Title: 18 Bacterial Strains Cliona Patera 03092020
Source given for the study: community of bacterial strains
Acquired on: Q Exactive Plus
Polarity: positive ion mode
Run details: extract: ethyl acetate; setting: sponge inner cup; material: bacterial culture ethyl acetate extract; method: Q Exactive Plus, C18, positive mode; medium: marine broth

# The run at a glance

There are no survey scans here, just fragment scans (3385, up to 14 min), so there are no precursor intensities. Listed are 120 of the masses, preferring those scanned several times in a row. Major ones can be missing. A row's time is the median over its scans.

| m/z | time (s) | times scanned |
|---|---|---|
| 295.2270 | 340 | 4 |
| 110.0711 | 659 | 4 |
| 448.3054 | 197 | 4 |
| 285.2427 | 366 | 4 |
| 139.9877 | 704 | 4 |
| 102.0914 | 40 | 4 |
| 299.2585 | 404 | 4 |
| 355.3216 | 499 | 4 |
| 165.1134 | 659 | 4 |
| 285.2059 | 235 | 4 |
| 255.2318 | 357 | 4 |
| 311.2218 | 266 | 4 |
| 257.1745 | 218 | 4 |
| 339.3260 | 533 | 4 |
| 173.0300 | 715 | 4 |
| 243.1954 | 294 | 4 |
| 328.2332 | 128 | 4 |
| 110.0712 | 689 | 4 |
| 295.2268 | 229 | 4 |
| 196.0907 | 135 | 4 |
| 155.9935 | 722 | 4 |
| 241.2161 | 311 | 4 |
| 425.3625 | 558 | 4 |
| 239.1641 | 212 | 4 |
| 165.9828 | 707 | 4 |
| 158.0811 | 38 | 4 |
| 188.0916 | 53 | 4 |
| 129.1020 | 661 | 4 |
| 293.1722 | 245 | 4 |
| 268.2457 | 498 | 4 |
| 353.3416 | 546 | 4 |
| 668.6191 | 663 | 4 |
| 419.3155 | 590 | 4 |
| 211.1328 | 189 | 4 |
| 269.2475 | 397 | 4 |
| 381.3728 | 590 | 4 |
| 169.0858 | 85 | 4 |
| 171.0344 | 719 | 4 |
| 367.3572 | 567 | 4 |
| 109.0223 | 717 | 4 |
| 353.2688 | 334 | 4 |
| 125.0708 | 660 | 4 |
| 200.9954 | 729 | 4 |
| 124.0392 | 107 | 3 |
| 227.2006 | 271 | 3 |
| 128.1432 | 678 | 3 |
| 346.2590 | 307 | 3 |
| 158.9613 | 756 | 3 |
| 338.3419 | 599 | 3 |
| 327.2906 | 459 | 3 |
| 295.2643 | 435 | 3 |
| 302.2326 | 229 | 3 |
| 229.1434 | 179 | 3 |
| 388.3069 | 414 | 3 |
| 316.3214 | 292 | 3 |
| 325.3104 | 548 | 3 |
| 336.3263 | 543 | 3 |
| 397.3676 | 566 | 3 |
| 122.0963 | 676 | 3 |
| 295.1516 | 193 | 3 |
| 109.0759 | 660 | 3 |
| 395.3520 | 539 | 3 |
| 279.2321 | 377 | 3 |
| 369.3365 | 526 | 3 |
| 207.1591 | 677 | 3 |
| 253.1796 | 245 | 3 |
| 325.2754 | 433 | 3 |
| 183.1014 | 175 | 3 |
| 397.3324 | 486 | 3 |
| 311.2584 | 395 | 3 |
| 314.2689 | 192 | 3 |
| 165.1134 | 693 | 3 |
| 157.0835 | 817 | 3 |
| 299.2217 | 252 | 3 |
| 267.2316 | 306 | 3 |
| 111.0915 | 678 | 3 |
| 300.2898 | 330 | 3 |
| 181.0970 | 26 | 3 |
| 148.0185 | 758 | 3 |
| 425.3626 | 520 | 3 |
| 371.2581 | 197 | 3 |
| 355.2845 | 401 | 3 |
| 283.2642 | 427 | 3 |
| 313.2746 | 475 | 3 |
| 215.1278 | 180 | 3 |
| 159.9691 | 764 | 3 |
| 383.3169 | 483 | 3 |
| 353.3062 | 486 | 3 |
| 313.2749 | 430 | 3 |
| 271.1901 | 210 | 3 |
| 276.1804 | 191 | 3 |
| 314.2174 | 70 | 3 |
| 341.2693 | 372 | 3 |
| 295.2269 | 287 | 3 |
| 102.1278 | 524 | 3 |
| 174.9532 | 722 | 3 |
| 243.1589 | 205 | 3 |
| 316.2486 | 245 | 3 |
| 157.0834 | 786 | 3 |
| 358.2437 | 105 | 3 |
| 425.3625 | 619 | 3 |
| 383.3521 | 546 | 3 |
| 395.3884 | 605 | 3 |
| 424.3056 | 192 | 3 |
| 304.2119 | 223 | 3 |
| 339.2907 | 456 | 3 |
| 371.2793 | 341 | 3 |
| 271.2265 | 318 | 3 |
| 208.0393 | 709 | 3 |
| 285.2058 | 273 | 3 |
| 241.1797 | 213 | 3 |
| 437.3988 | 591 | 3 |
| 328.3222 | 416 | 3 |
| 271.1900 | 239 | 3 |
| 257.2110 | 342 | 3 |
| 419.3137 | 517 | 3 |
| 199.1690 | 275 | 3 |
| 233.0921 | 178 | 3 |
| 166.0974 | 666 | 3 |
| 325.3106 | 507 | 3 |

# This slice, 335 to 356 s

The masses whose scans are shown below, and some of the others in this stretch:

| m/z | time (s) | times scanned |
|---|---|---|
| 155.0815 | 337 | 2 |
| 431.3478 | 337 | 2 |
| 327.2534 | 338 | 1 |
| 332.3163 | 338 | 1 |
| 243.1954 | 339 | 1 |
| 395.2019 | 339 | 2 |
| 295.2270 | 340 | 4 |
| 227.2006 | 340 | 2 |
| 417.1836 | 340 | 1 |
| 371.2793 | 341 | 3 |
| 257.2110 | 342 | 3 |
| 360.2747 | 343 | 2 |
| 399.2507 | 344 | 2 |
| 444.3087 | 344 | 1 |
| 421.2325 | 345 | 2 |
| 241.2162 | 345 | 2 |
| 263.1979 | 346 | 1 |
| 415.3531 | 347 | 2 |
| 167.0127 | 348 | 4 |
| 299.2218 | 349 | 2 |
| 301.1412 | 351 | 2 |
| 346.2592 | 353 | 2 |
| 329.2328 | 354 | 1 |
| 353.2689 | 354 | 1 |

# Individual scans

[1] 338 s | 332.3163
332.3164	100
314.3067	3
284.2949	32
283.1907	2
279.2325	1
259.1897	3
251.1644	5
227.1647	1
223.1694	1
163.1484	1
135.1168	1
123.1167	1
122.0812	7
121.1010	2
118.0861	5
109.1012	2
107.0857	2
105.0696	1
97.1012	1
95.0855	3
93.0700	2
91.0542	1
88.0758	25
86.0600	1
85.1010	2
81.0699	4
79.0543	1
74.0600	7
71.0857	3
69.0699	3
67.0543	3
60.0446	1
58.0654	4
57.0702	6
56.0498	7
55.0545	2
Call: Tentative composition C19H42NO3+.
Ranked candidates for C19H42NO3 [M]+: CCCCCCCCCCCCCCC[N+](O)(CCO)CCO (in silico) 0.14; something else 0.86
Peak formulas, by exact mass: 55.0545 = C4H7+; 56.0498 = C3H6N+; 57.0702 = C4H9+; 58.0654 = C3H8N+; 60.0446 = C2H6NO+; 67.0543 = C5H7+; 69.0699 = C5H9+; 71.0857 = C5H11+; 74.0600 = C3H8NO+; 81.0699 = C6H9+; 85.1010 = C6H13+; 88.0758 = C4H10NO+; 93.0700 = C7H9+; 95.0855 = C7H11+; 97.1012 = C7H13+; 107.0857 = C8H11+; 109.1012 = C8H13+; 118.0861 = C5H12NO2+; 122.0812 = C4H12NO3+; 135.1168 = C10H15+; 163.1484 = C12H19+; 284.2949 = C18H38NO+ loss of CH4O2; 314.3067 = C19H40NO2+ loss of H2O; 332.3164 = precursor

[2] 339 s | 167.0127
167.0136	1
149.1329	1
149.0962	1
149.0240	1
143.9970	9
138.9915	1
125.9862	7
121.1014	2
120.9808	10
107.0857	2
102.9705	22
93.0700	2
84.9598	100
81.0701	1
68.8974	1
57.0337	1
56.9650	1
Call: Reads as inorganic or metal-containing ion.

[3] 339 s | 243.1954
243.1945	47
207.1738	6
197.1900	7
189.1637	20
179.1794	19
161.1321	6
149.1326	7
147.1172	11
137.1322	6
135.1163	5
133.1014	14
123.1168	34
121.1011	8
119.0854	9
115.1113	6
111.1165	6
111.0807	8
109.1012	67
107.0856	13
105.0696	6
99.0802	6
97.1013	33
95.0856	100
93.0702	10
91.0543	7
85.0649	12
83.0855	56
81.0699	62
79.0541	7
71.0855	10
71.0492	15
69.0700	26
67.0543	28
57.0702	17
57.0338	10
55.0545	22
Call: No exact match. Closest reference: FA 18:2;O ([M+H]+ 297.2424), shifted by -54.0470 (-C4H6). (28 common, 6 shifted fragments) Formula C14H26O3, [M+H]+. The link is tentative.
Peak formulas, by exact mass: 55.0545 = C4H7+; 57.0338 = C3H5O+; 57.0702 = C4H9+; 67.0543 = C5H7+; 69.0700 = C5H9+; 71.0492 = C4H7O+; 71.0855 = C5H11+; 79.0541 = C6H7+; 81.0699 = C6H9+; 83.0855 = C6H11+; 85.0649 = C5H9O+; 91.0543 = C7H7+; 93.0702 = C7H9+; 95.0856 = C7H11+; 97.1013 = C7H13+; 99.0802 = C6H11O+; 105.0696 = C8H9+; 107.0856 = C8H11+; 109.1012 = C8H13+; 111.0807 = C7H11O+; 111.1165 = C8H15+; 119.0854 = C9H11+; 123.1168 = C9H15+; 133.1014 = C10H13+; 137.1322 = C10H17+; 147.1172 = C11H15+; 149.1326 = C11H17+; 161.1321 = C12H17+; 189.1637 = C14H21+ loss of 3 H2O; 207.1738 = C14H23O+ loss of 2 H2O; 243.1945 = precursor

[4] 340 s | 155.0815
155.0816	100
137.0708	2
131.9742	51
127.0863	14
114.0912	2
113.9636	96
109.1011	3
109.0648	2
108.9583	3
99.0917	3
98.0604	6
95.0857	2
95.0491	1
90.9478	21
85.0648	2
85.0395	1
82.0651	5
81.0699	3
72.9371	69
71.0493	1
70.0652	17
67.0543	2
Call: Ion formula C7H11N2O2+; adduct and structure open. Some main peaks are unassigned, so the spectrum may be mixed.

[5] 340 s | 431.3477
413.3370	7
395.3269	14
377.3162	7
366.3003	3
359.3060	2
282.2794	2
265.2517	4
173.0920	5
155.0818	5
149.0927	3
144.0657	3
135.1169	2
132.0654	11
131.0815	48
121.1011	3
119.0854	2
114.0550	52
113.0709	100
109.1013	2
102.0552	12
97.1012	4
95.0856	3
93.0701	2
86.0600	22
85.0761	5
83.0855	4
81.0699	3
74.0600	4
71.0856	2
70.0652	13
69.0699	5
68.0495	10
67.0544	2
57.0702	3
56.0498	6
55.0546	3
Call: Likely formula C23H46N2O5 ([M+H]+, ion C23H47N2O5+). Likely class: Carboxylic acids and derivatives.
Peak formulas, by exact mass: 56.0498 = C3H6N+; 68.0495 = C4H6N+; 69.0699 = C5H9+; 70.0652 = C4H8N+; 74.0600 = C3H8NO+; 83.0855 = C6H11+; 85.0761 = C4H9N2+; 86.0600 = C4H8NO+; 97.1012 = C7H13+; 102.0552 = C4H8NO2+; 113.0709 = C5H9N2O+; 114.0550 = C5H8NO2+; 131.0815 = C5H11N2O2+; 132.0654 = C5H10NO3+; 155.0818 = C7H11N2O2+; 173.0920 = C7H13N2O3+; 377.3162 = C23H41N2O2+ loss of 3 H2O; 395.3269 = C23H43N2O3+ loss of 2 H2O; 413.3370 = C23H45N2O4+ loss of H2O

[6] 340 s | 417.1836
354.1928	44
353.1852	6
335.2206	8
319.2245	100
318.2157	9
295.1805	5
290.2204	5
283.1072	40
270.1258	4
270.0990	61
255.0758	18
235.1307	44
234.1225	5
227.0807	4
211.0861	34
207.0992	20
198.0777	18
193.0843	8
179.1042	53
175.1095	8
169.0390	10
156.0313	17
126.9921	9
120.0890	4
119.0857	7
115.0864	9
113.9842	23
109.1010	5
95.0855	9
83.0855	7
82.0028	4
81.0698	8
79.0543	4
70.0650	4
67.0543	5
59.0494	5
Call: Fragments with one fitting formula: 119.0857 C9H11+, 115.0864 C5H11N2O+, 109.1010 C8H13+, 95.0855 C7H11+, 83.0855 C6H11+, 81.0698 C6H9+, 59.0494 C3H7O+. No formula scored well. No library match.

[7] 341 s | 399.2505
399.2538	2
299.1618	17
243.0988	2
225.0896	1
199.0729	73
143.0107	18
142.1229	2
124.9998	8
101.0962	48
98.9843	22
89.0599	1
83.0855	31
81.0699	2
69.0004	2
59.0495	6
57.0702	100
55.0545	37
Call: Level 2: Tri(butoxyethyl)phosphate | C18H39O7P | [M+H]+ | CCCCOCCOP(=O)(OCCOCCCC)OCCOCCCC. Belongs to Organic acids and derivatives > Organic phosphoric acids and derivatives.
Peak formulas, by exact mass: 55.0545 = C4H7+; 57.0702 = C4H9+; 59.0495 = C3H7O+; 83.0855 = C6H11+; 89.0599 = C4H9O2+; 98.9843 = H4O4P+; 101.0962 = C6H13O+; 124.9998 = C2H6O4P+; 143.0107 = C2H8O5P+; 199.0729 = C6H16O5P+; 225.0896 = C8H18O5P+; 243.0988 = C8H20O6P+; 299.1618 = C12H28O6P+; 399.2538 = precursor

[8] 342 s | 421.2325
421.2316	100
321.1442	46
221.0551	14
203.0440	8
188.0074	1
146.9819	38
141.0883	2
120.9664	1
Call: Elutes with scan 7, and the two masses fit one molecule, C18H39O7P, as [M+H]+ there and [M+Na]+ here. The ion is then C18H39NaO7P+.
Ranked candidates for C18H39O7P [M+Na]+: Tri(butoxyethyl)phosphate, CCCCOCCOP(=O)(OCCOCCCC)OCCOCCCC 0.17; something else 0.83
Peak formulas, by exact mass: 146.9819 = C2H5NaO4P+; 203.0440 = C6H13NaO4P+; 221.0551 = C6H15NaO5P+; 321.1442 = C12H27NaO6P+; 421.2316 = precursor

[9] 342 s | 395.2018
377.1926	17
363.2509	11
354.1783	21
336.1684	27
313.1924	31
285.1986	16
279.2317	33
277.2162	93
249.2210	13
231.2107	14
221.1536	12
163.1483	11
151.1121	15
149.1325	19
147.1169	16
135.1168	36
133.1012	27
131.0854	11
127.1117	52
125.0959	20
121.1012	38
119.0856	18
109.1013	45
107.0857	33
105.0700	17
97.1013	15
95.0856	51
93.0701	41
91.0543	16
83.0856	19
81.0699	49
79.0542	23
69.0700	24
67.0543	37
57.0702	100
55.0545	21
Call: Mass differences fit H2O to 377.1926. Fragments with one fitting formula: 163.1483 C12H19+, 151.1121 C10H15O+, 149.1325 C11H17+, 147.1169 C11H15+, 135.1168 C10H15+, 133.1012 C10H13+, 131.0854 C10H11+, 119.0856 C9H11+, 109.1013 C8H13+, 107.0857 C8H11+, 105.0700 C8H9+, 97.1013 C7H13+, 95.0856 C7H11+, 93.0701 C7H9+, 91.0543 C7H7+, 83.0856 C6H11+, 81.0699 C6H9+, 79.0542 C6H7+, 69.0700 C5H9+, 67.0543 C5H7+, 57.0702 C4H9+, 55.0545 C4H7+. Possible markers: 91.0543 (benzyl or tropylium). Ranked ion formulas (unconfirmed): C20H31N2O4S+, score 0.15. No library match.

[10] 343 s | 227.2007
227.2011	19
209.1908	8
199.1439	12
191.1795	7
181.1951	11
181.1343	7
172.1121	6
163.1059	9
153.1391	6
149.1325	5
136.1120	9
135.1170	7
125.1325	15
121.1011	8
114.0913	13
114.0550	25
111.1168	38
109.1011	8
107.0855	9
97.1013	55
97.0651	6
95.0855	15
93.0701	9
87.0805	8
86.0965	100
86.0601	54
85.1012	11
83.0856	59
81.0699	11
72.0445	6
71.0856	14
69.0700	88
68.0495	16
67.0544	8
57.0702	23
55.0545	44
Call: Mass differences fit CH2O2 to 181.1951. Fragments with one fitting formula: 153.1391 C9H17N2+, 125.1325 C9H17+, 111.1168 C8H15+, 109.1011 C8H13+, 97.1013 C7H13+, 97.0651 C6H9O+, 95.0855 C7H11+, 87.0805 C5H11O+, 85.1012 C6H13+, 83.0856 C6H11+, 81.0699 C6H9+, 71.0856 C5H11+, 69.0700 C5H9+, 67.0544 C5H7+, 57.0702 C4H9+, 55.0545 C4H7+. No formula scored well. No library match.

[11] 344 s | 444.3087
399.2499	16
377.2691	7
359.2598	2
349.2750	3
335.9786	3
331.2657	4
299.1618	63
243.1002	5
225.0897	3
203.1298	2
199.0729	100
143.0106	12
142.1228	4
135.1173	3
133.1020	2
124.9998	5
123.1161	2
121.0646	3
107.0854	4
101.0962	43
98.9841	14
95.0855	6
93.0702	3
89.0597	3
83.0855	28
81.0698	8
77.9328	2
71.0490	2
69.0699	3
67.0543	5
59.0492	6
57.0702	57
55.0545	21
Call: Likely formula C20H43O7P ([M+NH4]+, ion C20H47NO7P+).
Peak formulas, by exact mass: 55.0545 = C4H7+; 57.0702 = C4H9+; 59.0492 = C3H7O+; 67.0543 = C5H7+; 81.0698 = C6H9+; 83.0855 = C6H11+; 95.0855 = C7H11+; 98.9841 = H4O4P+; 101.0962 = C6H13O+; 124.9998 = C2H6O4P+; 143.0106 = C2H8O5P+; 199.0729 = C6H16O5P+; 243.1002 = C8H20O6P+; 299.1618 = C12H28O6P+; 399.2499 = C18H40O7P+ loss of C2H7N

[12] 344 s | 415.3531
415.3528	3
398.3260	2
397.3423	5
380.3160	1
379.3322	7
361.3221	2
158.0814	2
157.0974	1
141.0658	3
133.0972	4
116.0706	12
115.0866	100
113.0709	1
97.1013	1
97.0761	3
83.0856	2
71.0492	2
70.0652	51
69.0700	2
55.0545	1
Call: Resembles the [M+H]+ spectrum of 3-hydroxyhexadecanoyl ornithine (CCCCCCCCCCCCCC(O)CC(=O)NC(CCCN)C(=O)O, m/z 387.3217); the precursor differs by +C2H4. 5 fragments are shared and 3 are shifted. Formula C23H46N2O4, [M+H]+. The scaffold is a hypothesis.
Peak formulas, by exact mass: 69.0700 = C5H9+; 70.0652 = C4H8N+; 83.0856 = C6H11+; 97.1013 = C7H13+; 113.0709 = C5H9N2O+; 115.0866 = C5H11N2O+; 116.0706 = C5H10NO2+; 133.0972 = C5H13N2O2+; 379.3322 = C23H43N2O2+ loss of 2 H2O; 380.3160 = C23H42NO3+ loss of H2O + NH3; 397.3423 = C23H45N2O3+ loss of H2O; 415.3528 = precursor

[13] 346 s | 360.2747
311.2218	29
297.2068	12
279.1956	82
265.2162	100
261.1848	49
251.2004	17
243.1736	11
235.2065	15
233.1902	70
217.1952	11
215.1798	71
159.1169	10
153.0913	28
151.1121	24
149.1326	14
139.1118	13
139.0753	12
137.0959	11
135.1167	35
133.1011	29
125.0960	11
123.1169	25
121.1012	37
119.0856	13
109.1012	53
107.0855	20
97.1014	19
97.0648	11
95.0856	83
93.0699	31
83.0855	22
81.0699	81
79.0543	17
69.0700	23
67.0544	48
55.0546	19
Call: Likely formula C19H34O5 ([M+NH4]+, ion C19H38NO5+).
Peak formulas, by exact mass: 55.0546 = C4H7+; 67.0544 = C5H7+; 69.0700 = C5H9+; 79.0543 = C6H7+; 81.0699 = C6H9+; 83.0855 = C6H11+; 93.0699 = C7H9+; 95.0856 = C7H11+; 97.0648 = C6H9O+; 97.1014 = C7H13+; 107.0855 = C8H11+; 109.1012 = C8H13+; 119.0856 = C9H11+; 123.1169 = C9H15+; 125.0960 = C8H13O+; 133.1011 = C10H13+; 135.1167 = C10H15+; 137.0959 = C9H13O+; 139.0753 = C8H11O2+; 139.1118 = C9H15O+; 149.1326 = C11H17+; 151.1121 = C10H15O+; 153.0913 = C9H13O2+; 159.1169 = C12H15+; 215.1798 = C16H23+; 217.1952 = C16H25+; 233.1902 = C16H25O+; 235.2065 = C16H27O+; 243.1736 = C17H23O+; 251.2004 = C16H27O2+; 261.1848 = C17H25O2+; 265.2162 = C17H29O2+; 279.1956 = C17H27O3+; 297.2068 = C17H29O4+; 311.2218 = C18H31O4+

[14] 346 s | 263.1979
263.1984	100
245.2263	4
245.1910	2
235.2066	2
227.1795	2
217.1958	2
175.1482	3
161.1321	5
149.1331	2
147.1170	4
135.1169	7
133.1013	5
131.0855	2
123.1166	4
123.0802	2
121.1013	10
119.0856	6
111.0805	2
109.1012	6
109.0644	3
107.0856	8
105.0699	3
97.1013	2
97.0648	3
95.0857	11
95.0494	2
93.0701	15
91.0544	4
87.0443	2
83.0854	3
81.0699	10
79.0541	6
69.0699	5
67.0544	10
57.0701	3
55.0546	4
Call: Ion formula C15H28NaO2+; adduct and structure open. Another ion of the same compound would help confirm this.
Peak formulas, by exact mass: 55.0546 = C4H7+; 57.0701 = C4H9+; 67.0544 = C5H7+; 69.0699 = C5H9+; 79.0541 = C6H7+; 81.0699 = C6H9+; 83.0854 = C6H11+; 87.0443 = C4H7O2+; 91.0544 = C7H7+; 93.0701 = C7H9+; 95.0494 = C6H7O+; 95.0857 = C7H11+; 97.0648 = C6H9O+; 97.1013 = C7H13+; 105.0699 = C8H9+; 107.0856 = C8H11+; 109.0644 = C7H9O+; 109.1012 = C8H13+; 111.0805 = C7H11O+; 119.0856 = C9H11+; 123.0802 = C8H11O+; 123.1166 = C9H15+; 133.1013 = C10H13+; 135.1169 = C10H15+; 149.1331 = C11H17+; 161.1321 = C12H17+; 175.1482 = C13H19+; 263.1984 = precursor

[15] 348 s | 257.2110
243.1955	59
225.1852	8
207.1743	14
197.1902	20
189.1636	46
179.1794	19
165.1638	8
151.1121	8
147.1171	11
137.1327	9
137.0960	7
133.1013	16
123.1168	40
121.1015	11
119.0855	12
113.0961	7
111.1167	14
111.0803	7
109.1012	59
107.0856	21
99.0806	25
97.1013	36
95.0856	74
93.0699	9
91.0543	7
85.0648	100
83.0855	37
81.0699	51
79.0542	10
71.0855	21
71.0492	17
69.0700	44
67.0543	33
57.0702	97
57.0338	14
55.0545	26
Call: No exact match. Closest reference: FA 16:1 ([M+H]+ 255.2319), shifted by +1.9793 (+O -CH2). 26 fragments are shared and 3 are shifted. Likely C15H28O3, observed as [M+H]+. Treat the relationship as a lead only.
Peak formulas, by exact mass: 55.0545 = C4H7+; 57.0338 = C3H5O+; 57.0702 = C4H9+; 67.0543 = C5H7+; 69.0700 = C5H9+; 71.0492 = C4H7O+; 71.0855 = C5H11+; 79.0542 = C6H7+; 81.0699 = C6H9+; 83.0855 = C6H11+; 85.0648 = C5H9O+; 91.0543 = C7H7+; 93.0699 = C7H9+; 95.0856 = C7H11+; 97.1013 = C7H13+; 99.0806 = C6H11O+; 107.0856 = C8H11+; 109.1012 = C8H13+; 111.0803 = C7H11O+; 111.1167 = C8H15+; 113.0961 = C7H13O+; 123.1168 = C9H15+; 137.0960 = C9H13O+; 137.1327 = C10H17+

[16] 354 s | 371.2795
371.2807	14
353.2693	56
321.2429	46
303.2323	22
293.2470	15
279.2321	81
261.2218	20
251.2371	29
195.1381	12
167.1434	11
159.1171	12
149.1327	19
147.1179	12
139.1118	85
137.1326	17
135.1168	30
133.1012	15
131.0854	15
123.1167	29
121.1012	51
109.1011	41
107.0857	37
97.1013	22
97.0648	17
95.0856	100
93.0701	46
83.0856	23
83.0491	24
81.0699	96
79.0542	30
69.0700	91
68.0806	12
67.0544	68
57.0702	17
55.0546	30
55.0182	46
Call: Ion formula C21H39O5+; adduct and structure open.
Peak formulas, by exact mass: 55.0182 = C3H3O+; 55.0546 = C4H7+; 57.0702 = C4H9+; 67.0544 = C5H7+; 69.0700 = C5H9+; 79.0542 = C6H7+; 81.0699 = C6H9+; 83.0491 = C5H7O+; 83.0856 = C6H11+; 93.0701 = C7H9+; 95.0856 = C7H11+; 97.0648 = C6H9O+; 97.1013 = C7H13+; 107.0857 = C8H11+; 109.1011 = C8H13+; 123.1167 = C9H15+; 131.0854 = C10H11+; 133.1012 = C10H13+; 135.1168 = C10H15+; 137.1326 = C10H17+; 139.1118 = C9H15O+; 149.1327 = C11H17+; 159.1171 = C12H15+; 167.1434 = C11H19O+; 195.1381 = C12H19O2+; 251.2371 = C17H31O+; 261.2218 = C18H29O+; 279.2321 = C18H31O2+ loss of C3H8O3; 293.2470 = C19H33O2+ loss of C2H6O3; 303.2323 = C20H31O2+; 321.2429 = C20H33O3+; 353.2693 = C21H37O4+ loss of H2O; 371.2807 = precursor

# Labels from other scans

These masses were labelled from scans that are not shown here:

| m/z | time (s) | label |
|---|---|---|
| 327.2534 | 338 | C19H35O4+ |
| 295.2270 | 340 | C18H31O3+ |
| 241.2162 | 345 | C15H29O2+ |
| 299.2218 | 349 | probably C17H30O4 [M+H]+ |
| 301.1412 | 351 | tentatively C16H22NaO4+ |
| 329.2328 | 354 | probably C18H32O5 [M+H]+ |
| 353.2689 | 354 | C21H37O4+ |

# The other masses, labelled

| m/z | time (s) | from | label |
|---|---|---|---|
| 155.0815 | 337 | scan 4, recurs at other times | probably C7H11N2O2+ (the spectrum may be mixed) (perhaps background, or a peak's tail) |
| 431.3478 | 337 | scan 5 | probably C23H46N2O5 [M+H]+ |
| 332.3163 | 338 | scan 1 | tentatively C19H42NO3+ |
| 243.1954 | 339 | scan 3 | probably C14H26O3 [M+H]+ |
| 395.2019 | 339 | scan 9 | unlabelled |
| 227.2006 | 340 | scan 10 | unlabelled |
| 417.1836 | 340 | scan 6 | unlabelled |
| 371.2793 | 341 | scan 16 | C21H39O5+ |
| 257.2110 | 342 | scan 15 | probably C15H28O3 [M+H]+ |
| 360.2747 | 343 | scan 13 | probably C19H34O5 [M+NH4]+ |
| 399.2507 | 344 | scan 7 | putatively Tri(butoxyethyl)phosphate, C18H39O7P [M+H]+, usually a lab contaminant |
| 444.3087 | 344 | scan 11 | probably C20H43O7P [M+NH4]+ |
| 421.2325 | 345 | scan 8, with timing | probably [M+Na]+ of the molecule that gives 399.2507 (putatively Tri(butoxyethyl)phosphate), usually a lab contaminant |
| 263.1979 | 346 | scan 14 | probably C15H28NaO2+ |
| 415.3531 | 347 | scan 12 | probably C23H46N2O4 [M+H]+ |
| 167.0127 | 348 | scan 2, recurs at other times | probably an inorganic or metal-containing ion (perhaps background, or a peak's tail) |
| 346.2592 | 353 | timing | probably [M+NH4]+ of the molecule that gives 329.2328 (C18H32O5) |

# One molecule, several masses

- At 344 s, 2 masses probably come from one molecule, putatively Tri(butoxyethyl)phosphate (C18H39O7P), usually a lab contaminant: 399.2507 [M+H]+ and 421.2325 [M+Na]+.
- At 354 s, 2 masses probably come from one molecule, C18H32O5: 329.2328 [M+H]+ and 346.2592 [M+NH4]+.